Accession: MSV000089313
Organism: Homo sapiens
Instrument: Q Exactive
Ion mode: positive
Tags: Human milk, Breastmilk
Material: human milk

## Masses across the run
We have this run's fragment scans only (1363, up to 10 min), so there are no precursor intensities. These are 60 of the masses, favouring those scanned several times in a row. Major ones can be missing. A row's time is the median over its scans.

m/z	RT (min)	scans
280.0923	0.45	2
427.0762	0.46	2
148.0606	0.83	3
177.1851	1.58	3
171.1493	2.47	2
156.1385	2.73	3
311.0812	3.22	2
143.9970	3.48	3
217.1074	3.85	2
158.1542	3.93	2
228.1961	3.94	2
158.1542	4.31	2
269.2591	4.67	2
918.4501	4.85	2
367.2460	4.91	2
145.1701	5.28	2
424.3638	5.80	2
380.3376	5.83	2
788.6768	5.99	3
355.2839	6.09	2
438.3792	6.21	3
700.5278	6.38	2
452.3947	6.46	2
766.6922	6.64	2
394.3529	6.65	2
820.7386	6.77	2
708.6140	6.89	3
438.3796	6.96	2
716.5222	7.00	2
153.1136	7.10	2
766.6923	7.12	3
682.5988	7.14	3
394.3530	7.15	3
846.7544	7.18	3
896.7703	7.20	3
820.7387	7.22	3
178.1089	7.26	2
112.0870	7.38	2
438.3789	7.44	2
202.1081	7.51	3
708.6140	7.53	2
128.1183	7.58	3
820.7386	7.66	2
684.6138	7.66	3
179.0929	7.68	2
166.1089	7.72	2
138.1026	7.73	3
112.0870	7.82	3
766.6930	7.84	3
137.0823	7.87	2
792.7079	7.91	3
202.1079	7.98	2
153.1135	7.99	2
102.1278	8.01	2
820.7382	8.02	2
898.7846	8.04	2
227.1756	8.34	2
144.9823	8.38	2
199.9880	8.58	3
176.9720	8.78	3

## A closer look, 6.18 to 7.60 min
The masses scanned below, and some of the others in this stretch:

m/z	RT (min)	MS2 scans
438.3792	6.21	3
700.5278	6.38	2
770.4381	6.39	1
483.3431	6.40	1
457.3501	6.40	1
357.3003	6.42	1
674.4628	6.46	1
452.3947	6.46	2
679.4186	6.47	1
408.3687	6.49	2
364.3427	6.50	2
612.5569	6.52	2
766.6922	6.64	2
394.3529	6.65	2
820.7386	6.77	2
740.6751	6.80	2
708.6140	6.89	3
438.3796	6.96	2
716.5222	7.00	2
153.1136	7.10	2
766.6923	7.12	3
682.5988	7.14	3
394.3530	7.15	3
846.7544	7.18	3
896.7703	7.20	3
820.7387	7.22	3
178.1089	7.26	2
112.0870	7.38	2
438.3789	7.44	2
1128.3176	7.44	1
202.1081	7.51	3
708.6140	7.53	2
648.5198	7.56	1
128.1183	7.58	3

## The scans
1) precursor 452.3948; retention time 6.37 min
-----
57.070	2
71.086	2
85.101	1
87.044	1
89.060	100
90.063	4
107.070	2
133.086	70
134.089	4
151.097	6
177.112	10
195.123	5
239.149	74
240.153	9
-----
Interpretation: [M+NH4]+ of C24H50O6; probably CCCCCCCCCCCCCCOCCOCCOCCOCCOCCO or a near isomer.
Annotated peaks:
- 151.097 = C6H15O4+
- 195.123 = C8H19O5+
- 239.149 = C10H23O6+

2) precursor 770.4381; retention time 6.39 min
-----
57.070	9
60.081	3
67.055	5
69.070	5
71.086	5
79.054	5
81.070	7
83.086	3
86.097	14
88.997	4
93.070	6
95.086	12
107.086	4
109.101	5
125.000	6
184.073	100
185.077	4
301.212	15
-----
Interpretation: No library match. Formula: undetermined. Small ions: 95.086 C7H11+, 93.070 C7H9+, 86.097 C5H12N+, 81.070 C6H9+, 79.054 C6H7+, 71.086 C5H11+, 69.070 C5H9+, 67.055 C5H7+, 57.070 C4H9+.

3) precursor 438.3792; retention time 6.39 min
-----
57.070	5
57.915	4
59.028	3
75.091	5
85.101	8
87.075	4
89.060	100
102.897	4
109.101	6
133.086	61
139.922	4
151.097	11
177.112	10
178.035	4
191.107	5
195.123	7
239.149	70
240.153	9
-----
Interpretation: Likely formula C23H48O6 ([M+NH4]+, ion C23H52NO6+). Class: Organooxygen compounds.
Annotated peaks:
- 57.070 = C4H9+
- 85.101 = C6H13+
- 109.101 = C8H13+
- 151.097 = C6H15O4+
- 195.123 = C8H19O5+
- 239.149 = C10H23O6+
Possible structures for C23H48O6 [M+NH4]+ (probability):
- 2-[2-[2-[2-(2-tridecoxyethoxy)ethoxy]ethoxy]ethoxy]ethanol, CCCCCCCCCCCCCOCCOCCOCCOCCOCCO: 13%
- CCCCCCCCCCCC(C)OCCOCCOCCOCCOCCO (in silico): 8%
- CCCCCCCC(CCCCC)OCCOCCOCCOCCOCCO: 3%
- not listed: 76%

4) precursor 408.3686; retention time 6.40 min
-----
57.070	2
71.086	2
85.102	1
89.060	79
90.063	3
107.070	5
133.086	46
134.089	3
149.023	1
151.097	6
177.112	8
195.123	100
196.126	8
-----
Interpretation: Tentatively 2-[2-[2-(2-tetradecoxyethoxy)ethoxy]ethoxy]ethanol, CCCCCCCCCCCCCCOCCOCCOCCOCCO or a related isomer (C22H46O5, [M+NH4]+). Class: Organooxygen compounds.
Annotated peaks:
- 107.070 = C4H11O3+
- 151.097 = C6H15O4+
- 195.123 = C8H19O5+

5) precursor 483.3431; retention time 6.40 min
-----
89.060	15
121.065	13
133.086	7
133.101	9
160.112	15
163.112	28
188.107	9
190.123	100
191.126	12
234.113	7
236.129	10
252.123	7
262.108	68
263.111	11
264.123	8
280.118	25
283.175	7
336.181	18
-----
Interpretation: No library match. Formula: undetermined. Small ions: 163.112 C11H15O+, 160.112 C11H14N+, 133.101 C10H13+, 133.086 C6H13O3+, 121.065 C8H9O+, 89.060 C4H9O2+.

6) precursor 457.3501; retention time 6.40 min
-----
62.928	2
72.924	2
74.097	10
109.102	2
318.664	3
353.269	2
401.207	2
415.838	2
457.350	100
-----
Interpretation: Elutes with scan 1, and together they fit one molecule, C24H50O6, as [M+NH4]+ there and [M+Na]+ here. The ion is then C24H50NaO6+.

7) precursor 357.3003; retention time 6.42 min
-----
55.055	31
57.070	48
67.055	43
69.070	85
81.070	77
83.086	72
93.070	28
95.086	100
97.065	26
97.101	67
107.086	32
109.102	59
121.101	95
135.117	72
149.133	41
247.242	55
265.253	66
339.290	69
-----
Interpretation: A weak lead: MG 18:1, C21H40O4, [M+H]+.
Annotated peaks:
- 55.055 = C4H7+
- 57.070 = C4H9+
- 67.055 = C5H7+
- 69.070 = C5H9+
- 81.070 = C6H9+
- 83.086 = C6H11+
- 93.070 = C7H9+
- 95.086 = C7H11+
- 97.065 = C6H9O+
- 97.101 = C7H13+
- 107.086 = C8H11+
- 109.102 = C8H13+
- 121.101 = C9H13+
- 135.117 = C10H15+
- 149.133 = C11H17+
- 247.242 = C18H31+
- 265.253 = C18H33O+ (C3H8O3 lost)
- 339.290 = C21H39O3+ (H2O lost)

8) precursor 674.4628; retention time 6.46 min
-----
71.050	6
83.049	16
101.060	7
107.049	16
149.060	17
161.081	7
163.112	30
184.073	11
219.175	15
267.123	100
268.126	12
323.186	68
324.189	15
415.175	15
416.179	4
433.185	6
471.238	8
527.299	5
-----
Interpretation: Likely CC(C)(C)c1cc(CCC(=O)OCC(CO)(CO)COC(=O)CCc2cc(C(C)(C)C)c(O)c(C(C)(C)C)c2)cc(C(C)(C)C)c1O (C39H60O8, [M+NH4]+).
Annotated peaks:
- 71.050 = C4H7O+
- 83.049 = C5H7O+
- 101.060 = C5H9O2+
- 107.049 = C7H7O+ hydroxybenzyl
- 149.060 = C9H9O2+
- 161.081 = C7H13O4+
- 163.112 = C11H15O+
- 219.175 = C15H23O+ (*Cc1cc(C(C)(C)C)c(O)c(C(C)(C)C)c1)
- 267.123 = C14H19O5+
- 323.186 = C18H27O5+
- 433.185 = C23H29O8+
Possible structures for C39H60O8 [M+NH4]+ (probability):
- CC(C)(C)c1cc(CCC(=O)OCC(CO)(CO)COC(=O)CCc2cc(C(C)(C)C)c(O)c(C(C)(C)C)c2)cc(C(C)(C)C)c1O: 75%
- not listed: 25%

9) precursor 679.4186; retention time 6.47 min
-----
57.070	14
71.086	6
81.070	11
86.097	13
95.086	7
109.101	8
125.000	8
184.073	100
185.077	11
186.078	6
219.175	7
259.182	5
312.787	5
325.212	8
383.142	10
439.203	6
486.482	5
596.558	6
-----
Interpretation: Appears at about the same time as scan 8, and the two masses fit one molecule, C39H60O8, as [M+NH4]+ there and [M+Na]+ here. From this scan alone: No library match. Formula: undetermined. Small ions: 109.101 C8H13+, 95.086 C7H11+, 86.097 C5H12N+, 81.070 C6H9+, 71.086 C5H11+, 57.070 C4H9+.

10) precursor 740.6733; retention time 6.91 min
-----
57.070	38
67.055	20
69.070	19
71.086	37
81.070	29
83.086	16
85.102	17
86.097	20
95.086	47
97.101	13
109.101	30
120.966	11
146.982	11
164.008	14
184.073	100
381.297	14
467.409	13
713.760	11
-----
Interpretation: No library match. Formula: undetermined. Small ions: 109.101 C8H13+, 97.101 C7H13+, 95.086 C7H11+, 86.097 C5H12N+, 85.102 C6H13+, 83.086 C6H11+, 81.070 C6H9+, 71.086 C5H11+, 69.070 C5H9+, 67.055 C5H7+, 57.070 C4H9+.

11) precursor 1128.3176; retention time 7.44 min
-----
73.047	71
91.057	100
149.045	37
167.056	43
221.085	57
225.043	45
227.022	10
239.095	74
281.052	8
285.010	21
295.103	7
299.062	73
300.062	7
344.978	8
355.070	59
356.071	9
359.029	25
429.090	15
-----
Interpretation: Reads as siloxane background ion.

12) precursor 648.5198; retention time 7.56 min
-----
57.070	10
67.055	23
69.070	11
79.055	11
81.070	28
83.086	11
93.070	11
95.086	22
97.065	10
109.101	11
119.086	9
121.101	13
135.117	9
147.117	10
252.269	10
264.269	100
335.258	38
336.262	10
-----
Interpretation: Best ion formula, uncertain: C39H70NO6+.
Annotated peaks:
- 57.070 = C4H9+
- 67.055 = C5H7+
- 69.070 = C5H9+
- 79.055 = C6H7+
- 81.070 = C6H9+
- 83.086 = C6H11+
- 93.070 = C7H9+
- 95.086 = C7H11+
- 97.065 = C6H9O+
- 109.101 = C8H13+
- 119.086 = C9H11+
- 121.101 = C9H13+
- 135.117 = C10H15+
- 147.117 = C11H15+
- 252.269 = C17H34N+
- 264.269 = C18H34N+
- 335.258 = C21H35O3+

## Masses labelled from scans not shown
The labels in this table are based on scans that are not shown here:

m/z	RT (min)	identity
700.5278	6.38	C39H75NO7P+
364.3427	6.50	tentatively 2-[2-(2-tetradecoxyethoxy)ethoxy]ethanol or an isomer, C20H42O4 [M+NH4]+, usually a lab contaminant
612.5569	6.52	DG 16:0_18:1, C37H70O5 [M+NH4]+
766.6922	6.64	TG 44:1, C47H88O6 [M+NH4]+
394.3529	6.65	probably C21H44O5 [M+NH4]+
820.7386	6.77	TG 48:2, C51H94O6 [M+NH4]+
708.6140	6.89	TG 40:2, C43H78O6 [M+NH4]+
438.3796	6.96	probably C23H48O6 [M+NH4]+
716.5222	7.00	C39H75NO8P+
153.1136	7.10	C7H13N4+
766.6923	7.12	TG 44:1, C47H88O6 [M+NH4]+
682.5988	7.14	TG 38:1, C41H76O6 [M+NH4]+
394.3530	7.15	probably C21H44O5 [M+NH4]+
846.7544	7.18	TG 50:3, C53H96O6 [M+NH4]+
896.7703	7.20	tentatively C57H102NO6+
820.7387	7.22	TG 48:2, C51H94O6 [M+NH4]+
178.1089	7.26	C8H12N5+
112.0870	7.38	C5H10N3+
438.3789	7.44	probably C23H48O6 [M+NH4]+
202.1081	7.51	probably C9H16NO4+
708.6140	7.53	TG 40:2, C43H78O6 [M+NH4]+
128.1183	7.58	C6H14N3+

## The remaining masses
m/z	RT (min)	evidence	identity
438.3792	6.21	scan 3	probably C23H48O6 [M+NH4]+, in a PEG-type series, so probably a contaminant
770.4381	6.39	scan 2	not assigned
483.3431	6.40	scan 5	not assigned
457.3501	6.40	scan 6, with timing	probably [M+Na]+ of the molecule that gives 452.3947 (likely CCCCCCCCCCCCCCOCCOCCOCCOCCOCCO or an isomer), usually a lab contaminant
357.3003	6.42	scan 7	tentatively MG 18:1, C21H40O4 [M+H]+
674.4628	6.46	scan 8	likely CC(C)(C)c1cc(CCC(=O)OCC(CO)(CO)COC(=O)CCc2cc(C(C)(C)C)c(O)c(C(C)(C)C)c2)cc(C(C)(C)C)c1O, C39H60O8 [M+NH4]+, usually a lab contaminant
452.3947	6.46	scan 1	likely CCCCCCCCCCCCCCOCCOCCOCCOCCOCCO or an isomer, C24H50O6 [M+NH4]+, usually a lab contaminant
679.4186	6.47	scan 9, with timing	probably [M+Na]+ of the molecule that gives 674.4628 (C39H60O8), usually a lab contaminant
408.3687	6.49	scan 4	tentatively 2-[2-[2-(2-tetradecoxyethoxy)ethoxy]ethoxy]ethanol or an isomer, C22H46O5 [M+NH4]+, usually a lab contaminant
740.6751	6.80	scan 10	not assigned
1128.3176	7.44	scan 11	probably a siloxane background ion
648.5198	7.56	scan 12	tentatively C39H70NO6+

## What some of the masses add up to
- At 6.46 min, 2 masses probably come from one molecule, likely CC(C)(C)c1cc(CCC(=O)OCC(CO)(CO)COC(=O)CCc2cc(C(C)(C)C)c(O)c(C(C)(C)C)c2)cc(C(C)(C)C)c1O (C39H60O8), usually a lab contaminant: 674.4628 [M+NH4]+ and 679.4186 [M+Na]+.
- At 6.46 min, 2 masses probably come from one molecule, likely CCCCCCCCCCCCCCOCCOCCOCCOCCOCCO or an isomer (C24H50O6), usually a lab contaminant: 452.3947 [M+NH4]+ and 457.3501 [M+Na]+.